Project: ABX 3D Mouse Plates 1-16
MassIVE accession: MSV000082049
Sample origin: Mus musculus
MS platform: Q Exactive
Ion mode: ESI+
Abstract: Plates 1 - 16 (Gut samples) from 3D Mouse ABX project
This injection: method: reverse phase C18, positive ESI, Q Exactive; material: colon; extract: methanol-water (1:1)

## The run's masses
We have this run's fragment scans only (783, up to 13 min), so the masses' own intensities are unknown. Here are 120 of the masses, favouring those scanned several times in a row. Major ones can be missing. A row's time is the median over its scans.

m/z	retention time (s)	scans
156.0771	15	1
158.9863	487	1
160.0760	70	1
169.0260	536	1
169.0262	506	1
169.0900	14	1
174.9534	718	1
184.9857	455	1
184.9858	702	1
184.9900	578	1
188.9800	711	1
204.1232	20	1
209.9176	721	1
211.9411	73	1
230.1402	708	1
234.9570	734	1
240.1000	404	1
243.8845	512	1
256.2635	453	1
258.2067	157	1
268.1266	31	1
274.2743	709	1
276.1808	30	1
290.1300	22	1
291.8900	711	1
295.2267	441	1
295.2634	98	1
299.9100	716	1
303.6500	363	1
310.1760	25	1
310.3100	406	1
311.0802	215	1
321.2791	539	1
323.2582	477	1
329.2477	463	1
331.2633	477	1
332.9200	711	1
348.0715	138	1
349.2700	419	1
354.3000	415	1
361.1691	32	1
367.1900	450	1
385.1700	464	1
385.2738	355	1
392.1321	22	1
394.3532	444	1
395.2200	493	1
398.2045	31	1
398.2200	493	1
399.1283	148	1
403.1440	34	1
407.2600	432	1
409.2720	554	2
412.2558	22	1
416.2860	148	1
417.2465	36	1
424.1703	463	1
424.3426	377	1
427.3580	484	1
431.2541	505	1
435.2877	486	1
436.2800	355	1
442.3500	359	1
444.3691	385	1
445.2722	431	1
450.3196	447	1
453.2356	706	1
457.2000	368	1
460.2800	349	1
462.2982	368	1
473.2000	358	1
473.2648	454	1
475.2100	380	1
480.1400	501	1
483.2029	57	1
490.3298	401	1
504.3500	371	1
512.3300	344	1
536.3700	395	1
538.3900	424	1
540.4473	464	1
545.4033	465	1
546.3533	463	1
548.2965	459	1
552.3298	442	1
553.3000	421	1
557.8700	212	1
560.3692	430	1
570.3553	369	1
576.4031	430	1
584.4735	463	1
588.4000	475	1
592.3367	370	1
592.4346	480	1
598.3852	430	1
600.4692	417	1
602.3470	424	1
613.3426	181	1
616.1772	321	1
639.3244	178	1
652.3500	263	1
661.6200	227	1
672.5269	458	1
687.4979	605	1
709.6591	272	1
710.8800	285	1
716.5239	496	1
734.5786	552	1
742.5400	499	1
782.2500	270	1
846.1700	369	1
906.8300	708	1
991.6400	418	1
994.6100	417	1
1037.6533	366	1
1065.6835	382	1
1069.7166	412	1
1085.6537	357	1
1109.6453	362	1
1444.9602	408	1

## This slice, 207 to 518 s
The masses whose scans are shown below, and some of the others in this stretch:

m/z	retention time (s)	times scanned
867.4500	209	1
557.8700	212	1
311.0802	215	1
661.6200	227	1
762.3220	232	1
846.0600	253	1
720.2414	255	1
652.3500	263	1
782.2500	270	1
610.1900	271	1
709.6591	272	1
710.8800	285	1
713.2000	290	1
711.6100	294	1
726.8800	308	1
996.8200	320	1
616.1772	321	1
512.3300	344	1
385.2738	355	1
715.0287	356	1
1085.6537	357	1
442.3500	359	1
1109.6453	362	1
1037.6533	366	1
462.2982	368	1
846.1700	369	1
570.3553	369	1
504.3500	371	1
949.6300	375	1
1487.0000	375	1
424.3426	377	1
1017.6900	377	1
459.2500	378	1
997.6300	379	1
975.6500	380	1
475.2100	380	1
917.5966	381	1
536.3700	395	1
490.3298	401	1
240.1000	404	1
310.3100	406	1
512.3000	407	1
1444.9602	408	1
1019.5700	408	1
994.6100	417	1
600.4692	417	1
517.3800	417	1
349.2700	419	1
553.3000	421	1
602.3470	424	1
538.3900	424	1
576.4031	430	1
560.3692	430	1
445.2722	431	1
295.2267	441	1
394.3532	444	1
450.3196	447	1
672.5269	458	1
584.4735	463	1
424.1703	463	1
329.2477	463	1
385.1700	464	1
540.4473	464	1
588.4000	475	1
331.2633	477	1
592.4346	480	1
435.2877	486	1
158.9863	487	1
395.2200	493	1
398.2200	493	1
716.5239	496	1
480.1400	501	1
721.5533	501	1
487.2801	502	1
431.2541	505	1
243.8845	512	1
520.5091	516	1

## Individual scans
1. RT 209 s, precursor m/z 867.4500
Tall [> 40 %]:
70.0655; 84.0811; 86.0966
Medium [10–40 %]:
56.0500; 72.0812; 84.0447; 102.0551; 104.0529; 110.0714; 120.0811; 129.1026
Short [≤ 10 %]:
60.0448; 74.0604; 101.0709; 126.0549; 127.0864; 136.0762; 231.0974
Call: Ion formula probably C38H60N12NaO10+. Another ion of the same compound would help confirm this. (p = 0.61).
Assigned peaks: 56.0500 C3H6N+; 60.0448 C2H6NO+; 70.0655 C4H8N+; 72.0812 C4H10N+; 74.0604 C3H8NO+; 84.0447 C4H6NO+; 84.0811 C5H10N+; 86.0966 C5H12N+; 101.0709 C4H9N2O+; 102.0551 C4H8NO2+; 110.0714 C5H8N3+; 120.0811 C8H10N+; 126.0549 C6H8NO2+; 127.0864 C6H11N2O+; 129.1026 C6H13N2O+; 136.0762 C8H10NO+

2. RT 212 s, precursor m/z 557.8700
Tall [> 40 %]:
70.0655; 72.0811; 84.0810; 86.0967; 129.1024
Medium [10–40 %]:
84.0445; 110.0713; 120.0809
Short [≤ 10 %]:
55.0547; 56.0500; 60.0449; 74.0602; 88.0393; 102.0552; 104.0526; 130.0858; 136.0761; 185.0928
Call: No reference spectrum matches. Formula: undetermined. By mass alone: 136.0761 C8H10NO+, 129.1024 C6H13N2O+, 120.0809 C8H10N+, 110.0713 C5H8N3+, 102.0552 C4H8NO2+, 88.0393 C3H6NO2+, 86.0967 C5H12N+, 84.0810 C5H10N+, 84.0445 C4H6NO+, 74.0602 C3H8NO+, 72.0811 C4H10N+, 70.0655 C4H8N+, 60.0449 C2H6NO+, 56.0500 C3H6N+, 55.0547 C4H7+.

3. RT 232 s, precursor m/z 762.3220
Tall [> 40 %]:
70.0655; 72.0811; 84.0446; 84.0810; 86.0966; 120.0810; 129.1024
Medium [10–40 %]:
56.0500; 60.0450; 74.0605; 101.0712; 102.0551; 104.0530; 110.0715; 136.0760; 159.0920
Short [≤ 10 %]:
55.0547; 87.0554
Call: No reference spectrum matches. Formula: undetermined. By mass alone: 159.0920 C10H11N2+, 136.0760 C8H10NO+, 129.1024 C6H13N2O+, 120.0810 C8H10N+, 110.0715 C5H8N3+, 102.0551 C4H8NO2+, 101.0712 C4H9N2O+, 87.0554 C3H7N2O+, 86.0966 C5H12N+, 84.0810 C5H10N+, 84.0446 C4H6NO+, 74.0605 C3H8NO+, 72.0811 C4H10N+, 70.0655 C4H8N+, 60.0450 C2H6NO+, 56.0500 C3H6N+, 55.0547 C4H7+.

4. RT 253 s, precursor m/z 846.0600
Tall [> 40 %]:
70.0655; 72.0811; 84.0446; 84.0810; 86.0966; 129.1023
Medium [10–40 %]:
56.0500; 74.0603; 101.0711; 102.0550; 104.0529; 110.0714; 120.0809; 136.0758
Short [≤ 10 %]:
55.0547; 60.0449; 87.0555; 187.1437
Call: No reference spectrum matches. Formula: undetermined. By mass alone: 136.0758 C8H10NO+, 129.1023 C6H13N2O+, 120.0809 C8H10N+, 110.0714 C5H8N3+, 102.0550 C4H8NO2+, 101.0711 C4H9N2O+, 87.0555 C3H7N2O+, 86.0966 C5H12N+, 84.0810 C5H10N+, 84.0446 C4H6NO+, 74.0603 C3H8NO+, 72.0811 C4H10N+, 70.0655 C4H8N+, 60.0449 C2H6NO+, 56.0500 C3H6N+, 55.0547 C4H7+.

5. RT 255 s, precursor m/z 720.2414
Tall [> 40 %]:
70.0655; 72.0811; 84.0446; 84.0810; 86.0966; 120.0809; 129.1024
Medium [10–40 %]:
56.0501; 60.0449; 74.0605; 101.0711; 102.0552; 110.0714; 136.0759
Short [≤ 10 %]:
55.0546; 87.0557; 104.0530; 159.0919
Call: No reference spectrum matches. Formula: undetermined. By mass alone: 159.0919 C10H11N2+, 136.0759 C8H10NO+, 129.1024 C6H13N2O+, 120.0809 C8H10N+, 110.0714 C5H8N3+, 102.0552 C4H8NO2+, 101.0711 C4H9N2O+, 87.0557 C3H7N2O+, 86.0966 C5H12N+, 84.0810 C5H10N+, 84.0446 C4H6NO+, 74.0605 C3H8NO+, 72.0811 C4H10N+, 70.0655 C4H8N+, 60.0449 C2H6NO+, 56.0501 C3H6N+, 55.0546 C4H7+.

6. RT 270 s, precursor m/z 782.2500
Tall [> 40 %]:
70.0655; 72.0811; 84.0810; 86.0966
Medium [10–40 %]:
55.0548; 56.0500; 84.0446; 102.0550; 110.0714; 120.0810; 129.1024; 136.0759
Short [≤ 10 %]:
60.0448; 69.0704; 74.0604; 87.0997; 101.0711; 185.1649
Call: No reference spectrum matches. Formula: undetermined. By mass alone: 136.0759 C8H10NO+, 129.1024 C6H13N2O+, 120.0810 C8H10N+, 110.0714 C5H8N3+, 102.0550 C4H8NO2+, 101.0711 C4H9N2O+, 86.0966 C5H12N+, 84.0810 C5H10N+, 84.0446 C4H6NO+, 74.0604 C3H8NO+, 72.0811 C4H10N+, 70.0655 C4H8N+, 60.0448 C2H6NO+, 56.0500 C3H6N+, 55.0548 C4H7+.

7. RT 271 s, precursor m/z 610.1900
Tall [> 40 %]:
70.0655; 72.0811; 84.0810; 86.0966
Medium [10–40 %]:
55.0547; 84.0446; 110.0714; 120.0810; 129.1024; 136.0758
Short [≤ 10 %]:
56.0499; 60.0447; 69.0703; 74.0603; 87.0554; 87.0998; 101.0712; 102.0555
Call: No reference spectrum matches. Formula: undetermined. By mass alone: 136.0758 C8H10NO+, 129.1024 C6H13N2O+, 120.0810 C8H10N+, 110.0714 C5H8N3+, 102.0555 C4H8NO2+, 86.0966 C5H12N+, 84.0810 C5H10N+, 84.0446 C4H6NO+, 74.0603 C3H8NO+, 72.0811 C4H10N+, 70.0655 C4H8N+, 56.0499 C3H6N+, 55.0547 C4H7+.

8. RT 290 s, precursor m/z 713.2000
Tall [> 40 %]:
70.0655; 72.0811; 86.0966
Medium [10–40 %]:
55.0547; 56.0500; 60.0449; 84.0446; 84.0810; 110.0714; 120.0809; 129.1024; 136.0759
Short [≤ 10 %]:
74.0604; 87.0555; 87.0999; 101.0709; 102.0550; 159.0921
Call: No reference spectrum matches. Ranked ion formulas (unconfirmed): C25H37N4O20+, score 0.45. By mass alone: 159.0921 C10H11N2+, 136.0759 C8H10NO+, 129.1024 C6H13N2O+, 120.0809 C8H10N+, 110.0714 C5H8N3+, 102.0550 C4H8NO2+, 101.0709 C4H9N2O+, 87.0555 C3H7N2O+, 86.0966 C5H12N+, 84.0810 C5H10N+, 84.0446 C4H6NO+, 74.0604 C3H8NO+, 72.0811 C4H10N+, 70.0655 C4H8N+, 60.0449 C2H6NO+, 56.0500 C3H6N+, 55.0547 C4H7+.

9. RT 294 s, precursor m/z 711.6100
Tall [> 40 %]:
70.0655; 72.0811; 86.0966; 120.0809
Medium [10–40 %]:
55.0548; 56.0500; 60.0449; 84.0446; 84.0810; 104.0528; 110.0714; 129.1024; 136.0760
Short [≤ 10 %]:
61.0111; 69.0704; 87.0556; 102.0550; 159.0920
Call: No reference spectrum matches. Formula: undetermined. By mass alone: 159.0920 C10H11N2+, 136.0760 C8H10NO+, 129.1024 C6H13N2O+, 120.0809 C8H10N+, 110.0714 C5H8N3+, 102.0550 C4H8NO2+, 87.0556 C3H7N2O+, 86.0966 C5H12N+, 84.0810 C5H10N+, 84.0446 C4H6NO+, 72.0811 C4H10N+, 70.0655 C4H8N+, 69.0704 C5H9+, 60.0449 C2H6NO+, 56.0500 C3H6N+, 55.0548 C4H7+.

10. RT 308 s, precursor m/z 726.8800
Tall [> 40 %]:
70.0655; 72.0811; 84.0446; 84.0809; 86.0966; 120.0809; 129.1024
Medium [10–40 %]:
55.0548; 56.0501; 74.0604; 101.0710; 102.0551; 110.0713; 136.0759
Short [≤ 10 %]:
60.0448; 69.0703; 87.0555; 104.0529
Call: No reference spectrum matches. Formula: undetermined. By mass alone: 136.0759 C8H10NO+, 129.1024 C6H13N2O+, 120.0809 C8H10N+, 110.0713 C5H8N3+, 102.0551 C4H8NO2+, 101.0710 C4H9N2O+, 87.0555 C3H7N2O+, 86.0966 C5H12N+, 84.0809 C5H10N+, 84.0446 C4H6NO+, 74.0604 C3H8NO+, 72.0811 C4H10N+, 70.0655 C4H8N+, 69.0703 C5H9+, 60.0448 C2H6NO+, 56.0501 C3H6N+, 55.0548 C4H7+.

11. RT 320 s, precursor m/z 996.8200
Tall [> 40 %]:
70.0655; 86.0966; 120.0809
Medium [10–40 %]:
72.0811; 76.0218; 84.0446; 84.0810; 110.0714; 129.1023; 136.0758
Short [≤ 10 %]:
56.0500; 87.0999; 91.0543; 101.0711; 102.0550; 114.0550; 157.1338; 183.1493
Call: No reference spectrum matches. Formula: undetermined. By mass alone: 157.1338 C8H17N2O+, 136.0758 C8H10NO+, 129.1023 C6H13N2O+, 120.0809 C8H10N+, 110.0714 C5H8N3+, 102.0550 C4H8NO2+, 101.0711 C4H9N2O+, 86.0966 C5H12N+, 84.0810 C5H10N+, 84.0446 C4H6NO+, 72.0811 C4H10N+, 70.0655 C4H8N+, 56.0500 C3H6N+.

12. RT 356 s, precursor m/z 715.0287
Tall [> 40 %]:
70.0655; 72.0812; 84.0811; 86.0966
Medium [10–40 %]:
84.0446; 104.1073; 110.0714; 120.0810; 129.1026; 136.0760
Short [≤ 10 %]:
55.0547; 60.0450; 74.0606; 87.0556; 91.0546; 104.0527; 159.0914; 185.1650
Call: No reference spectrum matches. Formula: undetermined. By mass alone: 159.0914 C10H11N2+, 136.0760 C8H10NO+, 129.1026 C6H13N2O+, 120.0810 C8H10N+, 110.0714 C5H8N3+, 104.1073 C5H14NO+, 91.0546 C7H7+, 87.0556 C3H7N2O+, 86.0966 C5H12N+, 84.0811 C5H10N+, 84.0446 C4H6NO+, 74.0606 C3H8NO+, 72.0812 C4H10N+, 70.0655 C4H8N+, 60.0450 C2H6NO+, 55.0547 C4H7+.

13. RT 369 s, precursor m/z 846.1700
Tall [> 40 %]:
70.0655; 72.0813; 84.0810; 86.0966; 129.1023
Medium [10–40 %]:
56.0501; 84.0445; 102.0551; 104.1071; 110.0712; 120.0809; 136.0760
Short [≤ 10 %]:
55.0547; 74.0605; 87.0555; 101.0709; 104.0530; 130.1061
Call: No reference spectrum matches. Formula: undetermined. By mass alone: 136.0760 C8H10NO+, 129.1023 C6H13N2O+, 120.0809 C8H10N+, 110.0712 C5H8N3+, 104.1071 C5H14NO+, 102.0551 C4H8NO2+, 101.0709 C4H9N2O+, 87.0555 C3H7N2O+, 86.0966 C5H12N+, 84.0810 C5H10N+, 84.0445 C4H6NO+, 74.0605 C3H8NO+, 72.0813 C4H10N+, 70.0655 C4H8N+, 56.0501 C3H6N+, 55.0547 C4H7+.

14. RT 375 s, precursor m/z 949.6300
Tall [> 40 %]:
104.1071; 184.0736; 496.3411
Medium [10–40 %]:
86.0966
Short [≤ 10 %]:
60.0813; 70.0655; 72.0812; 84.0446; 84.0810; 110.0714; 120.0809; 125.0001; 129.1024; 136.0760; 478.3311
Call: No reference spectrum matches. Formula: undetermined. By mass alone: 104.1071 C5H14NO+, 86.0966 C5H12N+, 84.0810 C5H10N+, 72.0812 C4H10N+, 70.0655 C4H8N+.

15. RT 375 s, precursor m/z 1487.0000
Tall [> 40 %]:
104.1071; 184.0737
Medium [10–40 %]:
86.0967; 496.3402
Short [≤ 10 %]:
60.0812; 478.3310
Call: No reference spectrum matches. Formula: undetermined. By mass alone: 104.1071 C5H14NO+, 86.0967 C5H12N+, 60.0812 C3H10N+.

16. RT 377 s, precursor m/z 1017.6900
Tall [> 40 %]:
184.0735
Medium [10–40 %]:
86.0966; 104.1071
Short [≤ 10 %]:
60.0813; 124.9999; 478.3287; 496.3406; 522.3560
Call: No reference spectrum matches. Formula: undetermined. By mass alone: 104.1071 C5H14NO+, 86.0966 C5H12N+.

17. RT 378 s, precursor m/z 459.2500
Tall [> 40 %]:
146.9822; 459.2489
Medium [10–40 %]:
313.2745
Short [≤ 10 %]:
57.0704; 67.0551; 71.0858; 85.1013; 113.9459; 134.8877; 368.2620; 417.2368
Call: Ion formula probably C21H41NaO7P+. (p = 0.59). Class: Glycerophospholipids.
Assigned peaks: 57.0704 C4H9+; 67.0551 C5H7+; 71.0858 C5H11+; 85.1013 C6H13+; 146.9822 C2H5NaO4P+; 313.2745 C19H37O3+; 417.2368 C19H39NaO6P+ (loss of C2H2O); 459.2489 C21H41NaO7P+ precursor
Candidates for C21H41O7P [M+Na]+, with the chance of each: CCCCCCCCCCCCCCCC(=O)OCC(O)COP1(=O)OCCO1 (in silico), p=12%; other, p=88%

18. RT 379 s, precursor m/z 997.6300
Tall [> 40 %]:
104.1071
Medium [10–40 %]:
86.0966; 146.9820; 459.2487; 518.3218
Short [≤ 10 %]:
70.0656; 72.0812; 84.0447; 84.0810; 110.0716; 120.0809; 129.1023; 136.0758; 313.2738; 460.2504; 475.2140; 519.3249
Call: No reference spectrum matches. Formula: undetermined. By mass alone: 136.0758 C8H10NO+, 129.1023 C6H13N2O+, 120.0809 C8H10N+, 104.1071 C5H14NO+, 86.0966 C5H12N+, 84.0810 C5H10N+, 72.0812 C4H10N+, 70.0656 C4H8N+.

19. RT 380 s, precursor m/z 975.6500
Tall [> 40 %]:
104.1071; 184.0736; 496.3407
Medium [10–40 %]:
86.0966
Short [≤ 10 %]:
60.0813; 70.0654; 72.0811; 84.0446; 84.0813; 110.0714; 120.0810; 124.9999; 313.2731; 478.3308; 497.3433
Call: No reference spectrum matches. Formula: undetermined. By mass alone: 104.1071 C5H14NO+, 86.0966 C5H12N+, 70.0654 C4H8N+.

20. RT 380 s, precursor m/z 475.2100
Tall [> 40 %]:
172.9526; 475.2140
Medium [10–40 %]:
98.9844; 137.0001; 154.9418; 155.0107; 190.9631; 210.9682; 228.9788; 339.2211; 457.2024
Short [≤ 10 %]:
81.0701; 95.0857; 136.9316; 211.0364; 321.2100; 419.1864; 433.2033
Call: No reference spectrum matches. Formula: undetermined. By mass alone: 95.0857 C7H11+, 81.0701 C6H9+.

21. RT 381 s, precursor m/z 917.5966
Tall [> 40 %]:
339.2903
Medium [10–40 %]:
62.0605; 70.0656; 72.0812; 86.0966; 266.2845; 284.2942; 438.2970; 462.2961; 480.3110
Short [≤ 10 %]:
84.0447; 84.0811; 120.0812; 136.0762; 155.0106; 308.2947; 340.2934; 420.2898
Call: Ion formula probably C44H91N2O13P2+. Another ion of the same compound would help confirm this. (p = 0.52).
Assigned peaks: 62.0605 C2H8NO+; 70.0656 C4H8N+; 72.0812 C4H10N+; 84.0447 C4H6NO+; 84.0811 C5H10N+; 86.0966 C5H12N+; 120.0812 C8H10N+; 136.0762 C8H10NO+; 155.0106 C3H8O5P+; 266.2845 C18H36N+; 284.2942 C18H38NO+; 308.2947 C20H38NO+; 339.2903 C21H39O3+; 438.2970 C21H45NO6P+

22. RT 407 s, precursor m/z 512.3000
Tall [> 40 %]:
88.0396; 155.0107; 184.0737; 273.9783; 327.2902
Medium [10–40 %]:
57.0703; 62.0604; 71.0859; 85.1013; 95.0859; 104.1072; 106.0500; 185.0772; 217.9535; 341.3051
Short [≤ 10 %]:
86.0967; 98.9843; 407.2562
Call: Tentatively the lipid LPS 17:0 (C23H46NO9P, [M+H]+). (p = 0.55).
Assigned peaks: 57.0703 C4H9+; 62.0604 C2H8NO+; 71.0859 C5H11+; 85.1013 C6H13+; 86.0967 C5H12N+; 88.0396 C3H6NO2+; 95.0859 C7H11+; 98.9843 H4O4P+; 104.1072 C5H14NO+; 106.0500 C3H8NO3+; 155.0107 C3H8O5P+; 184.0737 C5H15NO4P+; 327.2902 C20H39O3+; 341.3051 C21H41O3+; 407.2562 C20H40O6P+

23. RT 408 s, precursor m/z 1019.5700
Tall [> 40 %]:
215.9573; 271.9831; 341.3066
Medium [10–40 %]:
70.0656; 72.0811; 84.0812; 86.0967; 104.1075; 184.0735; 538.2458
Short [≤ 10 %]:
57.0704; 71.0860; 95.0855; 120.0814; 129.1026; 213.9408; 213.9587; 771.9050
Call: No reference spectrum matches. Formula: undetermined. By mass alone: 129.1026 C6H13N2O+, 120.0814 C8H10N+, 104.1075 C5H14NO+, 95.0855 C7H11+, 86.0967 C5H12N+, 84.0812 C5H10N+, 72.0811 C4H10N+, 71.0860 C5H11+, 70.0656 C4H8N+, 57.0704 C4H9+.

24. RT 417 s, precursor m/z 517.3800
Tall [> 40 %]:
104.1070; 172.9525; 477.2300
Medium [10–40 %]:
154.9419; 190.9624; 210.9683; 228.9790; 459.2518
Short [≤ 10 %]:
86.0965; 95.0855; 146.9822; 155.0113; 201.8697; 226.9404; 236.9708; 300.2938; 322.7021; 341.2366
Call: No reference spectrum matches. Formula: undetermined. By mass alone: 104.1070 C5H14NO+, 86.0965 C5H12N+.

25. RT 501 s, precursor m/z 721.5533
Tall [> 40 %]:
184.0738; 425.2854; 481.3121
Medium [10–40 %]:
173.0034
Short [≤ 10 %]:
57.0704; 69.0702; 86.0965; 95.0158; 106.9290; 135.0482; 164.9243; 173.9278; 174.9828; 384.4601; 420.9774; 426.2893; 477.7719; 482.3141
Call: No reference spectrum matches. Formula: undetermined. By mass alone: 86.0965 C5H12N+, 69.0702 C5H9+.

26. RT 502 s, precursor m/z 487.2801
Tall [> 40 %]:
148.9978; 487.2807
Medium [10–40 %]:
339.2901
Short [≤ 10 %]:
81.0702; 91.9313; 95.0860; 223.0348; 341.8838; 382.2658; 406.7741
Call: Tentatively CCCCCCCCC=CCCCCCCCC(=O)OCC(O)COP(=O)(O)OCC or a related isomer (C23H45O7P, [M+Na]+). (p = 0.51). Class: Glycerophospholipids.
Assigned peaks: 81.0702 C6H9+; 95.0860 C7H11+; 148.9978 C2H7NaO4P+; 223.0348 C5H13NaO6P+; 339.2901 C21H39O3+; 487.2807 C23H45NaO7P+ precursor

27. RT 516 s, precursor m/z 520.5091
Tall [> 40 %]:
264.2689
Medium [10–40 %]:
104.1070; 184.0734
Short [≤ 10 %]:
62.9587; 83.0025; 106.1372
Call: ceramide; Cer 18:1;O2/16:0; C34H67NO3; [M+H-H2O]+.
Assigned peaks: 264.2689 C18H34N+

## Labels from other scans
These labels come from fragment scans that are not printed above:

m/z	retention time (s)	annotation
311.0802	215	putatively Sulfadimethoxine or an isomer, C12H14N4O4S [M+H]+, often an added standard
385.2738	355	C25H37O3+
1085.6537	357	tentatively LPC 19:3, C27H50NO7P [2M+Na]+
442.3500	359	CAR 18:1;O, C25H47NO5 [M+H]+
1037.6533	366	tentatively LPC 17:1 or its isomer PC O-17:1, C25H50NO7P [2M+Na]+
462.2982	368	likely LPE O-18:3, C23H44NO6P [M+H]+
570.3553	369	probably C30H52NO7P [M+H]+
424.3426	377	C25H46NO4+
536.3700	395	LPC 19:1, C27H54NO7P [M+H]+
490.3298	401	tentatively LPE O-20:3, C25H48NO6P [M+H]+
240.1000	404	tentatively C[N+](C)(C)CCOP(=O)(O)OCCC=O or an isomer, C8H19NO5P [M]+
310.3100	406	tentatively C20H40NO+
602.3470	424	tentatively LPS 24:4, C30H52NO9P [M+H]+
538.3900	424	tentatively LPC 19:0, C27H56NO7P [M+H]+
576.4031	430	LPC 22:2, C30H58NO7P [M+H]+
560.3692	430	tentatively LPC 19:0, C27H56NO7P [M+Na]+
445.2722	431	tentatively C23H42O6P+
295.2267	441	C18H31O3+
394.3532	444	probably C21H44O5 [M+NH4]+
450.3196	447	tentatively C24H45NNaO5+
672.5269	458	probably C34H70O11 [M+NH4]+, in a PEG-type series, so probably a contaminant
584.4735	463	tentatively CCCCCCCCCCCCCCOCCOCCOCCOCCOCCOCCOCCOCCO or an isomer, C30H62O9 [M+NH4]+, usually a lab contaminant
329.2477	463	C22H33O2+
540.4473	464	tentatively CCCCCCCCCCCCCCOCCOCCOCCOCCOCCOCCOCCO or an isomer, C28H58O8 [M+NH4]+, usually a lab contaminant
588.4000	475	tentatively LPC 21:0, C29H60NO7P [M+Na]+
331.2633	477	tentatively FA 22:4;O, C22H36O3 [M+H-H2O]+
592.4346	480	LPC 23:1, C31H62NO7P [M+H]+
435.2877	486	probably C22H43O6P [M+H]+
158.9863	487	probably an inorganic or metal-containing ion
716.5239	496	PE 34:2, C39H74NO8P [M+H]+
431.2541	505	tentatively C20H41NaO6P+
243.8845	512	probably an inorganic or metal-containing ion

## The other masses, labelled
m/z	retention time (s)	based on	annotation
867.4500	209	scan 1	tentatively C38H60N12NaO10+
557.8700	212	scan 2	unknown
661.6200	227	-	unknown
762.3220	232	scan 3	unknown
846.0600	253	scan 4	unknown
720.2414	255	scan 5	unknown
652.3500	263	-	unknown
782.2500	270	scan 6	unknown
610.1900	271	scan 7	unknown
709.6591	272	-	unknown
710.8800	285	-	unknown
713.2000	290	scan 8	unknown
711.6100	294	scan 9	unknown
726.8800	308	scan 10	unknown
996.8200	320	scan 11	unknown
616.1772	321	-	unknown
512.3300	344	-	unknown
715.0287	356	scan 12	unknown
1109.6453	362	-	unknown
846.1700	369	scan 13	unknown
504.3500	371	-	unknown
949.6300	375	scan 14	unknown
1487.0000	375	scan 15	unknown
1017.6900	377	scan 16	unknown
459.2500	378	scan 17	tentatively C21H41NaO7P+
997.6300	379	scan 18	unknown
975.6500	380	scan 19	unknown
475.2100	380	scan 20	unknown
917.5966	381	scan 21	tentatively C44H91N2O13P2+
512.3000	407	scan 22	tentatively LPS 17:0, C23H46NO9P [M+H]+
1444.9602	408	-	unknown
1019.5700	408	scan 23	unknown
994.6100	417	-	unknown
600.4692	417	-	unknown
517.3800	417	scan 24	unknown
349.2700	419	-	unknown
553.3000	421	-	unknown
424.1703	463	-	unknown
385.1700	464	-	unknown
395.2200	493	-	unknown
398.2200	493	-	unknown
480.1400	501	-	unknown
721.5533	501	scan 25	unknown
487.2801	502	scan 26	tentatively CCCCCCCCC=CCCCCCCCC(=O)OCC(O)COP(=O)(O)OCC or an isomer, C23H45O7P [M+Na]+
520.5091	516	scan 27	Cer 18:1;O2/16:0, C34H67NO3 [M+H-H2O]+